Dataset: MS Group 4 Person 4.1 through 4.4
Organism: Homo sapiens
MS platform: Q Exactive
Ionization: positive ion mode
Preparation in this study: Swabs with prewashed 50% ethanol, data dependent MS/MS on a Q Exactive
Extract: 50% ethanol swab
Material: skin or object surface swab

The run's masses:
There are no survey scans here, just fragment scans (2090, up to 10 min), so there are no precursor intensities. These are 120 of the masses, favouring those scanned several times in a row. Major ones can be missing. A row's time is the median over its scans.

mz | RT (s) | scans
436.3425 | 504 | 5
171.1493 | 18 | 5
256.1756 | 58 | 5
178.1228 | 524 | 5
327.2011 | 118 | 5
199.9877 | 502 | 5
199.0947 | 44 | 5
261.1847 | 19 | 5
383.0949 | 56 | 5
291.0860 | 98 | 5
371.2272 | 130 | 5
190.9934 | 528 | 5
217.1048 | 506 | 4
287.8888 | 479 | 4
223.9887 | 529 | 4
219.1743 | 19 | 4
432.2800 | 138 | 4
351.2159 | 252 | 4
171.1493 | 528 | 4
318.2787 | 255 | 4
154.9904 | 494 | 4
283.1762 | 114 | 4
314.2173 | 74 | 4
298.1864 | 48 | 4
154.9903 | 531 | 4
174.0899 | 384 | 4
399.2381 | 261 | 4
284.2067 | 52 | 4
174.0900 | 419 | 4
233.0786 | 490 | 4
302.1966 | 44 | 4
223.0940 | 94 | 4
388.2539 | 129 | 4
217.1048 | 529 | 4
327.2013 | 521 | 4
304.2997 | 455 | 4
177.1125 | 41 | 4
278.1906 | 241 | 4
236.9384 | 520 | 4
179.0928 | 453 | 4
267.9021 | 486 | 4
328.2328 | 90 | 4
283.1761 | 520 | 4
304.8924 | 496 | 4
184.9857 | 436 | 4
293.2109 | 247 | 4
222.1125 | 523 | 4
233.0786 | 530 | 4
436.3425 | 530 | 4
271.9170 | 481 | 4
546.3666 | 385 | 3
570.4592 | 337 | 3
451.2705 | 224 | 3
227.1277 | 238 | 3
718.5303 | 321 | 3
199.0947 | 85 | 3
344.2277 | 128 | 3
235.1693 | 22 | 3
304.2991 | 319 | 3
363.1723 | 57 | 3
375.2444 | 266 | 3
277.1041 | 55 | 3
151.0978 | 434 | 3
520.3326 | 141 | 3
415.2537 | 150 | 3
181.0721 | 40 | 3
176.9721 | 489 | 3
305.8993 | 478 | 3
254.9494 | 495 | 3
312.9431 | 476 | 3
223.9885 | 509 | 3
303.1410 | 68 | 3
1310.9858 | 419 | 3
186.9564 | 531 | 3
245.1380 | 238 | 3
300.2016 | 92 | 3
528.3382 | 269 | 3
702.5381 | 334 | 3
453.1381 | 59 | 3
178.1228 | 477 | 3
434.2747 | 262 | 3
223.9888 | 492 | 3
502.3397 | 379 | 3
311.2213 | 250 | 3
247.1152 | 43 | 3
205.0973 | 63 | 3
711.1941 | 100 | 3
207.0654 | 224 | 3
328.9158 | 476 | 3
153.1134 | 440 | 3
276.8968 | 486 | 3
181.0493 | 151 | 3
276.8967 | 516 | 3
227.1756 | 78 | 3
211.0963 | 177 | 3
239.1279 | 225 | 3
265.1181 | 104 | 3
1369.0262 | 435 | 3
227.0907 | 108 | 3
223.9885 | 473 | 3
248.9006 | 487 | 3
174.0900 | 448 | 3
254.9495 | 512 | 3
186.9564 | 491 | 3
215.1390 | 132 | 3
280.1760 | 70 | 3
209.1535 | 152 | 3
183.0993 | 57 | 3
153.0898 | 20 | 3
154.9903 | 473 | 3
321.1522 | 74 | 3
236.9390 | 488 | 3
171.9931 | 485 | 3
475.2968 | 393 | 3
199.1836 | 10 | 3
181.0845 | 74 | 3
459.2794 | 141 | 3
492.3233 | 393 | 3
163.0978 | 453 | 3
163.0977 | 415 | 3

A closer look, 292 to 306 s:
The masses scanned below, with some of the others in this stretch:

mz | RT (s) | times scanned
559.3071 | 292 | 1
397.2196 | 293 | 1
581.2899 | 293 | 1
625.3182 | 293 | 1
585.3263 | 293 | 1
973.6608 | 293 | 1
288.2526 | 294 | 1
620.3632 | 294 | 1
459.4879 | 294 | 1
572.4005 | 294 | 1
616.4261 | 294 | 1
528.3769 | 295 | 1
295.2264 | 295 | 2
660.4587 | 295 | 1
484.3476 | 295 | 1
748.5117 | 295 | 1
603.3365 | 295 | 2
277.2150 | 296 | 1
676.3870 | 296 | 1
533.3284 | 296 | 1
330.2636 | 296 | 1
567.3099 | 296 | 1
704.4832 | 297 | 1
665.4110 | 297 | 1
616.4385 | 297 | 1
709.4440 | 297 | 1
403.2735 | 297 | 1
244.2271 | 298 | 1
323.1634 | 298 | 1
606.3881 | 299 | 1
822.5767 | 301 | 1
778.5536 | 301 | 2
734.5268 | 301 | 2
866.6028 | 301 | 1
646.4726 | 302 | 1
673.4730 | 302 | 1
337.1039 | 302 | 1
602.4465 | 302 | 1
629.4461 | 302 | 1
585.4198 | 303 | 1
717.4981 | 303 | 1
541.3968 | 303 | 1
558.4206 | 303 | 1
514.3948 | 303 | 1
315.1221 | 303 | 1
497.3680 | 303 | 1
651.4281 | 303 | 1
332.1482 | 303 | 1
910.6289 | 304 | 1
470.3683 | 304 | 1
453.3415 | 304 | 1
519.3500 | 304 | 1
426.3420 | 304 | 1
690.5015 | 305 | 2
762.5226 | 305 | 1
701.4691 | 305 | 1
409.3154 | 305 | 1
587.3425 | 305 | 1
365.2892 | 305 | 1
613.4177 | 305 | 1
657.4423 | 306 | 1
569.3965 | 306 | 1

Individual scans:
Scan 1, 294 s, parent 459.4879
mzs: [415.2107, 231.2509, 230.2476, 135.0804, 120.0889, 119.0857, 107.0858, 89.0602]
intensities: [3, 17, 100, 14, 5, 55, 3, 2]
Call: Ion formula probably C28H63N2O2+. Estimated probability 0.68.
Peaks: 230.2476 C14H32NO+

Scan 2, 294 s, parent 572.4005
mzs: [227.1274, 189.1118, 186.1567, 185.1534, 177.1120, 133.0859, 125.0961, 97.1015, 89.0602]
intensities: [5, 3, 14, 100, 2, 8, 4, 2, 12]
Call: [M+NH4]+ of C27H54O11, probably CCCCCCCCC(=O)OCCOCCOCCOCCOCCOCCOCCOCCOCCO. Estimated probability 0.73.
Chance of each structure for C27H54O11 [M+NH4]+: CCCCCCCCC(=O)OCCOCCOCCOCCOCCOCCOCCOCCOCCO (0.73) | other (0.27)
Peaks: 89.0602 C4H9O2+ | 185.1534 C11H21O2+ | 227.1274 C12H19O4+

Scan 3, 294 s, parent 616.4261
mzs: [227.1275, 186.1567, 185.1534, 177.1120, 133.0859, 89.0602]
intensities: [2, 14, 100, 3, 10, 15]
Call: Tentatively CCCCCCCCC(=O)OCCOCCOCCOCCOCCOCCOCCOCCOCCOCCO (C29H58O12, [M+NH4]+). Estimated probability 0.64. Likely class: Fatty Acyls.
Chance of each structure for C29H58O12 [M+NH4]+: CCCCCCCCC(=O)OCCOCCOCCOCCOCCOCCOCCOCCOCCOCCO (0.64) | other (0.36)
Peaks: 89.0602 C4H9O2+ | 185.1534 C11H21O2+

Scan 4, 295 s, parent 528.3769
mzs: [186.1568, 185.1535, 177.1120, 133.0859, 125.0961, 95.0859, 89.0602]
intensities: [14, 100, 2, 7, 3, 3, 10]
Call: Tentatively CCCCCCCCC(=O)OCCOCCOCCOCCOCCOCCOCCOCCO (C25H50O10, [M+NH4]+). A better scan would help confirm this. Estimated probability 0.54.
Chance of each structure for C25H50O10 [M+NH4]+: CCCCCCCCC(=O)OCCOCCOCCOCCOCCOCCOCCOCCO (0.54) | other (0.46)
Peaks: 89.0602 C4H9O2+ | 185.1535 C11H21O2+

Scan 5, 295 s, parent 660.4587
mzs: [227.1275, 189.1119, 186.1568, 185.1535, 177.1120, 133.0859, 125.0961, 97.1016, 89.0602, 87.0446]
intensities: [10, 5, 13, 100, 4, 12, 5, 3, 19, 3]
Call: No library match. Tentative formulas, best first: C35H67NO8P+, score 0.70. The first would be C35H66NO8P as [M+H]+. Assuming C35H67NO8P+: peaks explained: 227.1275 C12H19O4+, 189.1119 C9H17O4+, 185.1535 C11H21O2+, 125.0961 C8H13O+.

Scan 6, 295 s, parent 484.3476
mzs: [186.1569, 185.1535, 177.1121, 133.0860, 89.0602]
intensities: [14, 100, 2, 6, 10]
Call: Tentatively CCCCCCCCC(=O)OCCOCCOCCOCCOCCOCCOCCO (C23H46O9, [M+NH4]+). Estimated probability 0.62. Likely class: Fatty Acyls.
Chance of each structure for C23H46O9 [M+NH4]+: CCCCCCCCC(=O)OCCOCCOCCOCCOCCOCCOCCO (0.62) | other (0.38)
Peaks: 89.0602 C4H9O2+ | 185.1535 C11H21O2+

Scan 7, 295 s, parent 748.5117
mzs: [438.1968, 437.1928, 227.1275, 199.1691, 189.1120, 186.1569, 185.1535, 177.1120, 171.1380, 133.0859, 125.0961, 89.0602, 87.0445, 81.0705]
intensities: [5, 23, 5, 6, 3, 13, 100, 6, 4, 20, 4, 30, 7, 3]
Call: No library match. Tentative formulas, best first: C39H75NO10P+, score 0.70; C41H70N3O9+, score 0.10. The first would be C39H74NO10P as [M+H]+. Assuming C39H75NO10P+: peaks explained: 437.1928 C19H34O9P+, 227.1275 C12H19O4+, 199.1691 C12H23O2+, 185.1535 C11H21O2+, 171.1380 C10H19O2+, 87.0445 C4H7O2+.

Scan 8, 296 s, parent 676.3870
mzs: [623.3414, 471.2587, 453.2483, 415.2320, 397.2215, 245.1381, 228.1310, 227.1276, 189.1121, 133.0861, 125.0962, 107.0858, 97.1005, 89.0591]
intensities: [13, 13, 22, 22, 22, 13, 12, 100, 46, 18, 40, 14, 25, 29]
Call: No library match. Tentative formulas, best first: C33H58NO13+, score 0.14. Fragments with one fitting formula: 125.0962 C8H13O+, 107.0858 C8H11+, 97.1005 C7H13+, 89.0591 C4H9O2+. Commonly read as 89.0591 (polyethylene glycol unit), though other structures fit.

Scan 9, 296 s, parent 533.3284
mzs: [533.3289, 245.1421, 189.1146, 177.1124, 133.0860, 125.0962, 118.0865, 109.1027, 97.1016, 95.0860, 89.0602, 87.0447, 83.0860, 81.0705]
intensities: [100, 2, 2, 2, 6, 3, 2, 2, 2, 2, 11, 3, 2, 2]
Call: Tentatively CCCCCCCCC(=O)OCCOCCOCCOCCOCCOCCOCCOCCO (C25H50O10, [M+Na]+). Estimated probability 0.53. Likely class: Fatty Acyls. This ion alone may not settle the call.
Peaks: 81.0705 C6H9+ | 83.0860 C6H11+ | 87.0447 C4H7O2+ | 89.0602 C4H9O2+ | 95.0860 C7H11+ | 97.1016 C7H13+ | 125.0962 C8H13O+ | 533.3289 C25H50NaO10+ precursor

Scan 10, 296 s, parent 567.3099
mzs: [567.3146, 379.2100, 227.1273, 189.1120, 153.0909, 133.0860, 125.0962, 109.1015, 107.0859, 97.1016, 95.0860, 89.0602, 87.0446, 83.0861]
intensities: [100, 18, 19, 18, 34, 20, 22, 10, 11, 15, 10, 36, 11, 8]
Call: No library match. No formula scored well. Fragments with one fitting formula: 125.0962 C8H13O+, 109.1015 C8H13+, 107.0859 C8H11+, 97.1016 C7H13+, 95.0860 C7H11+, 89.0602 C4H9O2+, 87.0446 C4H7O2+, 83.0861 C6H11+. Commonly read as 89.0602 (polyethylene glycol unit), though other structures fit.

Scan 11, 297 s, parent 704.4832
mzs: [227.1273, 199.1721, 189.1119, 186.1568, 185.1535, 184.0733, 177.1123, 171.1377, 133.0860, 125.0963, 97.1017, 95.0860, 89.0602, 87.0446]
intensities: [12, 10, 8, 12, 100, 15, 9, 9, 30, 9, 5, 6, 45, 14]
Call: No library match. No formula scored well. Fragments with one fitting formula: 125.0963 C8H13O+, 97.1017 C7H13+, 95.0860 C7H11+, 89.0602 C4H9O2+, 87.0446 C4H7O2+. Commonly read as 89.0602 (polyethylene glycol unit), though other structures fit.

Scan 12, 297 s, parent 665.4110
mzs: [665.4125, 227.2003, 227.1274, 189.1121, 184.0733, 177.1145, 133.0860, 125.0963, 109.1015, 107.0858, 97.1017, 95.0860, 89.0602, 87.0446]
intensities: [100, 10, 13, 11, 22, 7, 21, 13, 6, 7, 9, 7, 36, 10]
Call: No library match. No formula scored well. Fragments with one fitting formula: 125.0963 C8H13O+, 109.1015 C8H13+, 107.0858 C8H11+, 97.1017 C7H13+, 95.0860 C7H11+, 89.0602 C4H9O2+, 87.0446 C4H7O2+. Commonly read as 89.0602 (polyethylene glycol unit), though other structures fit.

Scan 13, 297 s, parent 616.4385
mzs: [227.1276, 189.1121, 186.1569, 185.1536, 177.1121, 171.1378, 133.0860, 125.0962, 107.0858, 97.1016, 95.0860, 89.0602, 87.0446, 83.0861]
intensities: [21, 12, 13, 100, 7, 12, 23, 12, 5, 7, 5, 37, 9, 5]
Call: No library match. Tentative formulas, best first: C33H62NO9+, score 0.10. Fragments with one fitting formula: 125.0962 C8H13O+, 107.0858 C8H11+, 97.1016 C7H13+, 95.0860 C7H11+, 89.0602 C4H9O2+, 87.0446 C4H7O2+. Commonly read as 89.0602 (polyethylene glycol unit), though other structures fit.

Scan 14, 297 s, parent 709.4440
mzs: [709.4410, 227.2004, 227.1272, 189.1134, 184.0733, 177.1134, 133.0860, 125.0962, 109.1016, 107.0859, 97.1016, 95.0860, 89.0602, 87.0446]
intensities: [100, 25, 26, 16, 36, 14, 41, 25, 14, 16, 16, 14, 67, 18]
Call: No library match. No formula scored well. Fragments with one fitting formula: 125.0962 C8H13O+, 109.1016 C8H13+, 107.0859 C8H11+, 97.1016 C7H13+, 95.0860 C7H11+, 89.0602 C4H9O2+, 87.0446 C4H7O2+. Commonly read as 89.0602 (polyethylene glycol unit), though other structures fit.

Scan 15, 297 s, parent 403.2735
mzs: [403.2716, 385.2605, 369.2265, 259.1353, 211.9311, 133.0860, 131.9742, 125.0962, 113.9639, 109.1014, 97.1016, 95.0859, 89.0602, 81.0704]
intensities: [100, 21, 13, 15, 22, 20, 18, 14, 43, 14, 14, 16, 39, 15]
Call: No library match. No formula scored well. Fragments with one fitting formula: 125.0962 C8H13O+, 109.1014 C8H13+, 97.1016 C7H13+, 95.0859 C7H11+, 89.0602 C4H9O2+, 81.0704 C6H9+. Commonly read as 89.0602 (polyethylene glycol unit), though other structures fit.

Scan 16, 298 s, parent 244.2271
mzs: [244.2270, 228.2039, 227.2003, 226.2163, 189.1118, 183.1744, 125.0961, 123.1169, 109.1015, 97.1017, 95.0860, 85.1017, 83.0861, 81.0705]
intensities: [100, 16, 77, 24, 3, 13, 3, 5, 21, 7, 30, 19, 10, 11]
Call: Tentatively N-lauroylethanolamine, CCCCCCCCCCCC(=O)NCCO or a related isomer (C14H29NO2, [M+H]+). Estimated probability 0.52. Likely class: Organonitrogen compounds.
Peaks: 81.0705 C6H9+ | 83.0861 C6H11+ | 85.1017 C6H13+ | 95.0860 C7H11+ | 97.1017 C7H13+ | 109.1015 C8H13+ | 123.1169 C9H15+ | 125.0961 C8H13O+ | 183.1744 C12H23O+ | 226.2163 C14H28NO+ | 227.2003 C14H27O2+ | 244.2270 C14H30NO2+ precursor

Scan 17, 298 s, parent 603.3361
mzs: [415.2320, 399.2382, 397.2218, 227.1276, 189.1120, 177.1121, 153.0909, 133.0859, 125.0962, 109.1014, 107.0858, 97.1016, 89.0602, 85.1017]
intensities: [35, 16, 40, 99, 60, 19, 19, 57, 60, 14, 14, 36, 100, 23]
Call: Ion formula probably C30H51O12+.
Peaks: 85.1017 C6H13+ | 89.0602 C4H9O2+ | 97.1016 C7H13+ | 107.0858 C8H11+ | 109.1014 C8H13+ | 125.0962 C8H13O+ | 153.0909 C9H13O2+ | 189.1120 C9H17O4+ | 227.1276 C12H19O4+ | 397.2218 C21H33O7+ | 399.2382 C21H35O7+ | 415.2320 C21H35O8+

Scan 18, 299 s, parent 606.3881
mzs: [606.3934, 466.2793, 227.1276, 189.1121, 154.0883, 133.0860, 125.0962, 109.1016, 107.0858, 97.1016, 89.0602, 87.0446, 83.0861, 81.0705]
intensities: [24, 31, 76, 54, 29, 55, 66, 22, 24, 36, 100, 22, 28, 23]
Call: Ion formula probably C30H56NO11+. A better scan would help confirm this. Estimated probability 0.69.
Peaks: 81.0705 C6H9+ | 83.0861 C6H11+ | 87.0446 C4H7O2+ | 89.0602 C4H9O2+ | 97.1016 C7H13+ | 107.0858 C8H11+ | 109.1016 C8H13+ | 125.0962 C8H13O+ | 189.1121 C9H17O4+ | 227.1276 C12H19O4+

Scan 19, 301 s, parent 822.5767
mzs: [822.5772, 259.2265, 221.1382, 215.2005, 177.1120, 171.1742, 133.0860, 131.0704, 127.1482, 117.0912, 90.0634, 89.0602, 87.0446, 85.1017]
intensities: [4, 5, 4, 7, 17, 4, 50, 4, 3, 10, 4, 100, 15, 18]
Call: Tentatively CCCCCCCCCOCCOCCOCCOCCOCCOCCOCCOCCOCCOCCOCCOCCOCCOCCOCCO or a related isomer (C39H80O16, [M+NH4]+). Estimated probability 0.50.
Chance of each structure for C39H80O16 [M+NH4]+: CCCCCCCCCOCCOCCOCCOCCOCCOCCOCCOCCOCCOCCOCCOCCOCCOCCOCCO (0.34) | CCCCCCC(C)COCCOCCOCCOCCOCCOCCOCCOCCOCCOCCOCCOCCOCCOCCOCCO (in silico) (0.03) | other (0.63)
Peaks: 85.1017 C6H13+ | 87.0446 C4H7O2+ | 89.0602 C4H9O2+ | 117.0912 C6H13O2+ | 131.0704 C6H11O3+ | 171.1742 C11H23O+ | 215.2005 C13H27O2+ | 259.2265 C15H31O3+ | 822.5772 C39H84NO16+ precursor

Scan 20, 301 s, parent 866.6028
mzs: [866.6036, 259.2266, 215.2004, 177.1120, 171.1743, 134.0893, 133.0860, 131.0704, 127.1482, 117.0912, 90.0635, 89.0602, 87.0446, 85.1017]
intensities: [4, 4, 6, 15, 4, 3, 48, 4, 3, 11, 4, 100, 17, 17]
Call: Tentatively CCCCCCCCCOCCOCCOCCOCCOCCOCCOCCOCCOCCOCCOCCOCCOCCOCCOCCOCCO or a related isomer (C41H84O17, [M+NH4]+). Estimated probability 0.51.
Chance of each structure for C41H84O17 [M+NH4]+: CCCCCCCCCOCCOCCOCCOCCOCCOCCOCCOCCOCCOCCOCCOCCOCCOCCOCCOCCO (0.41) | other (0.59)
Peaks: 85.1017 C6H13+ | 87.0446 C4H7O2+ | 89.0602 C4H9O2+ | 117.0912 C6H13O2+ | 131.0704 C6H11O3+ | 215.2004 C13H27O2+ | 259.2266 C15H31O3+ | 866.6036 C41H88NO17+ precursor

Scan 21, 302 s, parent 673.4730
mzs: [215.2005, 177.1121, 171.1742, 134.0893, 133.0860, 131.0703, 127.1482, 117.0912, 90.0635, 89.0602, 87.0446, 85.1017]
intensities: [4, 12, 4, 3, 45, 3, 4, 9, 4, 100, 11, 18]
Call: Tentatively CCCCCCCCCOCCOCCOCCOCCOCCOCCOCCOCCOCCOCCOCCOCCO or a related isomer (C33H68O13, [M+H]+). Estimated probability 0.50.
Chance of each structure for C33H68O13 [M+H]+: CCCCCCCCCOCCOCCOCCOCCOCCOCCOCCOCCOCCOCCOCCOCCO (0.41) | other (0.59)
Peaks: 85.1017 C6H13+ | 87.0446 C4H7O2+ | 89.0602 C4H9O2+ | 117.0912 C6H13O2+

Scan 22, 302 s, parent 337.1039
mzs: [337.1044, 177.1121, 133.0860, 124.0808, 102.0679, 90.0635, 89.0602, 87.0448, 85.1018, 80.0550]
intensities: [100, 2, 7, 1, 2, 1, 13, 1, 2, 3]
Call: Ion formula probably C18H18NaO5+. Estimated probability 0.51.
Peaks: 85.1018 C6H13+ | 87.0448 C4H7O2+ | 337.1044 C18H18NaO5+ precursor

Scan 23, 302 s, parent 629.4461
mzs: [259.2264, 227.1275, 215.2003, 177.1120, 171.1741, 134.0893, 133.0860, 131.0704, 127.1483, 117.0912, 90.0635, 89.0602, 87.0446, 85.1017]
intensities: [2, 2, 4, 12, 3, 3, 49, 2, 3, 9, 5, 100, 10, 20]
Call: Tentatively CCCCCCCCCOCCOCCOCCOCCOCCOCCOCCOCCOCCOCCOCCO or a related isomer (C31H64O12, [M+H]+). Estimated probability 0.52.
Chance of each structure for C31H64O12 [M+H]+: CCCCCCCCCOCCOCCOCCOCCOCCOCCOCCOCCOCCOCCOCCO (0.38) | other (0.62)
Peaks: 85.1017 C6H13+ | 87.0446 C4H7O2+ | 89.0602 C4H9O2+ | 117.0912 C6H13O2+ | 215.2003 C13H27O2+

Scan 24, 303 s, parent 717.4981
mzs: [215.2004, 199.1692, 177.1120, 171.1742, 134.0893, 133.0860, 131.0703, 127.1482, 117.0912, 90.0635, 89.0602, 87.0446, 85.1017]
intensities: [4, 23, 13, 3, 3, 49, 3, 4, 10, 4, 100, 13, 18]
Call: Tentatively CCCCCCCCCOCCOCCOCCOCCOCCOCCOCCOCCOCCOCCOCCOCCOCCO (C35H72O14, [M+H]+). Estimated probability 0.52.
Chance of each structure for C35H72O14 [M+H]+: CCCCCCCCCOCCOCCOCCOCCOCCOCCOCCOCCOCCOCCOCCOCCOCCO (0.52) | other (0.48)
Peaks: 85.1017 C6H13+ | 87.0446 C4H7O2+ | 89.0602 C4H9O2+ | 117.0912 C6H13O2+ | 199.1692 C12H23O2+

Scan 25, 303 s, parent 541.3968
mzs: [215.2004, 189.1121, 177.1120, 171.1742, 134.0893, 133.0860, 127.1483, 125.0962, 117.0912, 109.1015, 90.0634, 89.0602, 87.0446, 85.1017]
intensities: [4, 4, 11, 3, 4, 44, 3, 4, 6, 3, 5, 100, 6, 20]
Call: Ion formula probably C27H57O10+. This ion alone may not settle the call. Estimated probability 0.60.
Peaks: 85.1017 C6H13+ | 87.0446 C4H7O2+ | 89.0602 C4H9O2+ | 117.0912 C6H13O2+ | 125.0962 C8H13O+ | 215.2004 C13H27O2+

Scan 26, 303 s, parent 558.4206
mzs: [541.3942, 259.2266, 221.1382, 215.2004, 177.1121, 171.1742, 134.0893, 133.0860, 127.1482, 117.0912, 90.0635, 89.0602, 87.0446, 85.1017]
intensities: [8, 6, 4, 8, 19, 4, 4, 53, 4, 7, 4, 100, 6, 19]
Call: Tentatively CCCCCCCCCOCCOCCOCCOCCOCCOCCOCCOCCOCCO (C27H56O10, [M+NH4]+). Estimated probability 0.70. Likely class: Organooxygen compounds.
Chance of each structure for C27H56O10 [M+NH4]+: CCCCCCCCCOCCOCCOCCOCCOCCOCCOCCOCCOCCO (0.70) | other (0.30)
Peaks: 85.1017 C6H13+ | 87.0446 C4H7O2+ | 89.0602 C4H9O2+ | 117.0912 C6H13O2+ | 127.1482 C9H19+ | 171.1742 C11H23O+ | 215.2004 C13H27O2+ | 259.2266 C15H31O3+ | 541.3942 C27H57O10+

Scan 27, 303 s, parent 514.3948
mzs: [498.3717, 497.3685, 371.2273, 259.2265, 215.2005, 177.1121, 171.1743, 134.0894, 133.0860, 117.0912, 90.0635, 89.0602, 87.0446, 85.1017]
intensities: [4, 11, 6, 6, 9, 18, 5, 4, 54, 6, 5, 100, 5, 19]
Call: Tentatively CCCCCCCCCOCCOCCOCCOCCOCCOCCOCCOCCO (C25H52O9, [M+NH4]+). Estimated probability 0.65. Likely class: Organooxygen compounds.
Chance of each structure for C25H52O9 [M+NH4]+: CCCCCCCCCOCCOCCOCCOCCOCCOCCOCCOCCO (0.65) | other (0.35)
Peaks: 85.1017 C6H13+ | 87.0446 C4H7O2+ | 89.0602 C4H9O2+ | 117.0912 C6H13O2+ | 171.1743 C11H23O+ | 215.2005 C13H27O2+ | 259.2265 C15H31O3+ | 371.2273 C16H35O9+ | 497.3685 C25H53O9+

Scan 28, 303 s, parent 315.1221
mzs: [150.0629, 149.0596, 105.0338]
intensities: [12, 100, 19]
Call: Tentatively Diethylene glycol dibenzoate, O=C(OCCOCCOC(=O)c1ccccc1)c1ccccc1 (C18H18O5, [M+H]+). Estimated probability 0.54.
Chance of each structure for C18H18O5 [M+H]+: Diethylene glycol dibenzoate, O=C(OCCOCCOC(=O)c1ccccc1)c1ccccc1 (0.54) | other (0.46)
Peaks: 105.0338 C7H5O+ | 149.0596 C9H9O2+

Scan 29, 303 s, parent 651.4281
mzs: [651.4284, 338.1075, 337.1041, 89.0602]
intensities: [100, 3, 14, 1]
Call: Elutes with scan 23, and together they fit one molecule, C31H64O12, as [M+H]+ there and [M+Na]+ here. The ion is then C31H64NaO12+.

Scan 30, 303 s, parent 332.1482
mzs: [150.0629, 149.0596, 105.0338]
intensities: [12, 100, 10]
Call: Appears at about the same time as scan 28, and the two masses fit one molecule, C18H18O5, as [M+H]+ there and [M+NH4]+ here. Diethylene glycol dibenzoate, O=C(OCCOCCOC(=O)c1ccccc1)c1ccccc1; C18H18O5, [M+NH4]+. No standard was run. Estimated probability 0.97. Likely class: Benzene and substituted derivatives.
Chance of each structure for C18H18O5 [M+NH4]+: Diethylene glycol dibenzoate, O=C(OCCOCCOC(=O)c1ccccc1)c1ccccc1 (0.97) | other (0.03)
Peaks: 105.0338 C7H5O+ benzoyl | 149.0596 C9H9O2+

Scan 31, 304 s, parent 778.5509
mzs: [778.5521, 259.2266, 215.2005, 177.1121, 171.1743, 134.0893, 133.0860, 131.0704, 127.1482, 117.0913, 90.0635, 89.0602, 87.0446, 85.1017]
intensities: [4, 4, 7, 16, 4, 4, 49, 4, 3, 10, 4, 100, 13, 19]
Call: Tentatively CCCCCCCCCOCCOCCOCCOCCOCCOCCOCCOCCOCCOCCOCCOCCOCCOCCO or a related isomer (C37H76O15, [M+NH4]+). Estimated probability 0.51.
Chance of each structure for C37H76O15 [M+NH4]+: CCCCCCCCCOCCOCCOCCOCCOCCOCCOCCOCCOCCOCCOCCOCCOCCOCCO (0.38) | other (0.62)
Peaks: 85.1017 C6H13+ | 87.0446 C4H7O2+ | 89.0602 C4H9O2+ | 117.0913 C6H13O2+ | 131.0704 C6H11O3+ | 215.2005 C13H27O2+ | 259.2266 C15H31O3+ | 778.5521 C37H80NO15+ precursor

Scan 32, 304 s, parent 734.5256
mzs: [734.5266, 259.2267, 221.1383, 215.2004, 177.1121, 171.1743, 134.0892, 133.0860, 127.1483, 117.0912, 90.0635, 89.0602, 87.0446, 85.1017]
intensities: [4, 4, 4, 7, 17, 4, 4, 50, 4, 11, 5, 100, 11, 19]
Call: Comes out with scan 24, and the two masses fit one molecule, C35H72O14, as [M+H]+ there and [M+NH4]+ here. Tentatively CCCCCCCCCOCCOCCOCCOCCOCCOCCOCCOCCOCCOCCOCCOCCOCCO or a related isomer (C35H72O14, [M+NH4]+). Estimated probability 0.52. Likely class: Organooxygen compounds.
Chance of each structure for C35H72O14 [M+NH4]+: CCCCCCCCCOCCOCCOCCOCCOCCOCCOCCOCCOCCOCCOCCOCCOCCO (0.40) | other (0.60)
Peaks: 85.1017 C6H13+ | 87.0446 C4H7O2+ | 89.0602 C4H9O2+ | 117.0912 C6H13O2+ | 171.1743 C11H23O+ | 215.2004 C13H27O2+ | 259.2267 C15H31O3+ | 734.5266 C35H76NO14+ precursor

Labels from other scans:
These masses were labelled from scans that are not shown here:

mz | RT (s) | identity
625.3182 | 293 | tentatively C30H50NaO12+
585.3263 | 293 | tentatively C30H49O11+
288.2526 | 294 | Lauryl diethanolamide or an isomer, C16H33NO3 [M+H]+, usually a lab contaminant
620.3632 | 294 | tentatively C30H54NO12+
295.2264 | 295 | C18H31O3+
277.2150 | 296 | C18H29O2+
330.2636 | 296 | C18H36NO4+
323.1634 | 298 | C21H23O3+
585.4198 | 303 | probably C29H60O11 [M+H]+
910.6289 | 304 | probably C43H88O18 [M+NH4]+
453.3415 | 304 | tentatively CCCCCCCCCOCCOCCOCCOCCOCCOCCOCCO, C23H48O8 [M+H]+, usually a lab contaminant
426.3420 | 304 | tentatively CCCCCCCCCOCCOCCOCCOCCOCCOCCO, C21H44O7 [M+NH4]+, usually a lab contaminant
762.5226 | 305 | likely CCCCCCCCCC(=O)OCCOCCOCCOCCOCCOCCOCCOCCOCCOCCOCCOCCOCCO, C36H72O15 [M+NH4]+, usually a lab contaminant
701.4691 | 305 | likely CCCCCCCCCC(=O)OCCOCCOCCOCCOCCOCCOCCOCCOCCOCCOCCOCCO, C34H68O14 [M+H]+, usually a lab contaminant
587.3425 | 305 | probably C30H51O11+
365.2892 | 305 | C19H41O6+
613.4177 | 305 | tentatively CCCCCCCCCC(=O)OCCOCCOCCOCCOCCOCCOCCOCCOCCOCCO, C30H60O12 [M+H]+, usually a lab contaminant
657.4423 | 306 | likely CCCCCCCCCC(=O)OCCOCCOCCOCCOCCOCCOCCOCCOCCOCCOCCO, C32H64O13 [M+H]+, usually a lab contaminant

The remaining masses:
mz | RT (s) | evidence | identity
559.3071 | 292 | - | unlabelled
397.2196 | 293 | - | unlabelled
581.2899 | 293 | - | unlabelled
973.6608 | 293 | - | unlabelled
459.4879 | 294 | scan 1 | tentatively C28H63N2O2+
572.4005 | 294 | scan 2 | likely CCCCCCCCC(=O)OCCOCCOCCOCCOCCOCCOCCOCCOCCO, C27H54O11 [M+NH4]+, usually a lab contaminant
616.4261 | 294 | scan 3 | tentatively CCCCCCCCC(=O)OCCOCCOCCOCCOCCOCCOCCOCCOCCOCCO, C29H58O12 [M+NH4]+, usually a lab contaminant
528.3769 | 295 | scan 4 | tentatively CCCCCCCCC(=O)OCCOCCOCCOCCOCCOCCOCCOCCO, C25H50O10 [M+NH4]+, usually a lab contaminant
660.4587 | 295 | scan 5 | unlabelled
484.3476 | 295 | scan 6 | tentatively CCCCCCCCC(=O)OCCOCCOCCOCCOCCOCCOCCO, C23H46O9 [M+NH4]+, usually a lab contaminant
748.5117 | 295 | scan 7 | unlabelled
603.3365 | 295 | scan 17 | tentatively C30H51O12+
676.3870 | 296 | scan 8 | unlabelled
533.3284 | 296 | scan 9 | tentatively CCCCCCCCC(=O)OCCOCCOCCOCCOCCOCCOCCOCCO, C25H50O10 [M+Na]+, usually a lab contaminant
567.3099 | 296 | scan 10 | unlabelled
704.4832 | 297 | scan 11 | unlabelled
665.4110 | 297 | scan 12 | unlabelled
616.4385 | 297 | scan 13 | unlabelled
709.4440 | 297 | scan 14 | unlabelled
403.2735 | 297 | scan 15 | unlabelled
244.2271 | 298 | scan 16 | tentatively N-lauroylethanolamine or an isomer, C14H29NO2 [M+H]+
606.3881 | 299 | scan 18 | tentatively C30H56NO11+
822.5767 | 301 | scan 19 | tentatively CCCCCCCCCOCCOCCOCCOCCOCCOCCOCCOCCOCCOCCOCCOCCOCCOCCOCCO or an isomer, C39H80O16 [M+NH4]+, usually a lab contaminant
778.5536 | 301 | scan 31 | tentatively CCCCCCCCCOCCOCCOCCOCCOCCOCCOCCOCCOCCOCCOCCOCCOCCOCCO or an isomer, C37H76O15 [M+NH4]+, usually a lab contaminant
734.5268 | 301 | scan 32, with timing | probably [M+NH4]+ of the molecule that gives 717.4981 (C35H72O14), usually a lab contaminant
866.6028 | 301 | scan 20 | tentatively CCCCCCCCCOCCOCCOCCOCCOCCOCCOCCOCCOCCOCCOCCOCCOCCOCCOCCOCCO or an isomer, C41H84O17 [M+NH4]+, usually a lab contaminant
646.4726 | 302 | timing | probably [M+NH4]+ of the molecule that gives 629.4461 (tentatively CCCCCCCCCOCCOCCOCCOCCOCCOCCOCCOCCOCCOCCOCCO or an isomer), usually a lab contaminant
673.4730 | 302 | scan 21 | tentatively CCCCCCCCCOCCOCCOCCOCCOCCOCCOCCOCCOCCOCCOCCOCCO or an isomer, C33H68O13 [M+H]+, usually a lab contaminant
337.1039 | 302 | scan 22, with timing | probably [M+Na]+ of the molecule that gives 332.1482 (Diethylene glycol dibenzoate), usually a lab contaminant
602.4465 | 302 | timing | probably [M+NH4]+ of the molecule that gives 585.4198 (C29H60O11)
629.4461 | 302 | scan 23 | tentatively CCCCCCCCCOCCOCCOCCOCCOCCOCCOCCOCCOCCOCCOCCO or an isomer, C31H64O12 [M+H]+, usually a lab contaminant
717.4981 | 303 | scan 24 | tentatively CCCCCCCCCOCCOCCOCCOCCOCCOCCOCCOCCOCCOCCOCCOCCOCCO, C35H72O14 [M+H]+, usually a lab contaminant
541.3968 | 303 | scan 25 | tentatively C27H57O10+
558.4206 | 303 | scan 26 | tentatively CCCCCCCCCOCCOCCOCCOCCOCCOCCOCCOCCOCCO, C27H56O10 [M+NH4]+, usually a lab contaminant
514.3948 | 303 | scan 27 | tentatively CCCCCCCCCOCCOCCOCCOCCOCCOCCOCCOCCO, C25H52O9 [M+NH4]+, usually a lab contaminant
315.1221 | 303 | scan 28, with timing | probably [M+H]+ of the molecule that gives 332.1482 (Diethylene glycol dibenzoate), usually a lab contaminant
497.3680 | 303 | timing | probably [M+H]+ of the molecule that gives 514.3948 (tentatively CCCCCCCCCOCCOCCOCCOCCOCCOCCOCCOCCO), usually a lab contaminant
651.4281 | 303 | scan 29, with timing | probably [M+Na]+ of the molecule that gives 629.4461 (tentatively CCCCCCCCCOCCOCCOCCOCCOCCOCCOCCOCCOCCOCCOCCO or an isomer), usually a lab contaminant
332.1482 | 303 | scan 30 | Diethylene glycol dibenzoate, C18H18O5 [M+NH4]+, usually a lab contaminant
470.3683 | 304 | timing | probably [M+NH4]+ of the molecule that gives 453.3415 (tentatively CCCCCCCCCOCCOCCOCCOCCOCCOCCOCCO), usually a lab contaminant
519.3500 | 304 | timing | probably [M+Na]+ of the molecule that gives 514.3948 (tentatively CCCCCCCCCOCCOCCOCCOCCOCCOCCOCCOCCO), usually a lab contaminant
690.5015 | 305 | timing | probably [M+NH4]+ of the molecule that gives 673.4730 (C33H68O13), usually a lab contaminant
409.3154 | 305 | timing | probably [M+H]+ of the molecule that gives 426.3420 (tentatively CCCCCCCCCOCCOCCOCCOCCOCCOCCO), usually a lab contaminant
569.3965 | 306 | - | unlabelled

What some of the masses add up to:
- At 302 s, 2 masses probably come from one molecule, tentatively CCCCCCCCCOCCOCCOCCOCCOCCOCCOCCOCCOCCOCCOCCOCCO or an isomer (C33H68O13), usually a lab contaminant: 673.4730 [M+H]+ and 690.5015 [M+NH4]+.
- At 302 s, 3 masses probably come from one molecule, tentatively CCCCCCCCCOCCOCCOCCOCCOCCOCCOCCOCCOCCOCCOCCO or an isomer (C31H64O12), usually a lab contaminant: 629.4461 [M+H]+, 651.4281 [M+Na]+ and 646.4726 [M+NH4]+.
- At 303 s, 2 masses probably come from one molecule, C29H60O11: 585.4198 [M+H]+ and 602.4465 [M+NH4]+.
- At 303 s, 2 masses probably come from one molecule, tentatively CCCCCCCCCOCCOCCOCCOCCOCCOCCOCCOCCOCCOCCOCCOCCOCCO (C35H72O14), usually a lab contaminant: 717.4981 [M+H]+ and 734.5268 [M+NH4]+.
- At 303 s, 3 masses probably come from one molecule, tentatively CCCCCCCCCOCCOCCOCCOCCOCCOCCOCCOCCO (C25H52O9), usually a lab contaminant: 514.3948 [M+NH4]+, 497.3680 [M+H]+ and 519.3500 [M+Na]+.
- At 303 s, 3 masses probably come from one molecule, Diethylene glycol dibenzoate (C18H18O5), usually a lab contaminant: 332.1482 [M+NH4]+, 315.1221 [M+H]+ and 337.1039 [M+Na]+.
- At 304 s, 2 masses probably come from one molecule, tentatively CCCCCCCCCOCCOCCOCCOCCOCCOCCOCCO (C23H48O8), usually a lab contaminant: 453.3415 [M+H]+ and 470.3683 [M+NH4]+.
- At 304 s, 2 masses probably come from one molecule, tentatively CCCCCCCCCOCCOCCOCCOCCOCCOCCO (C21H44O7), usually a lab contaminant: 426.3420 [M+NH4]+ and 409.3154 [M+H]+.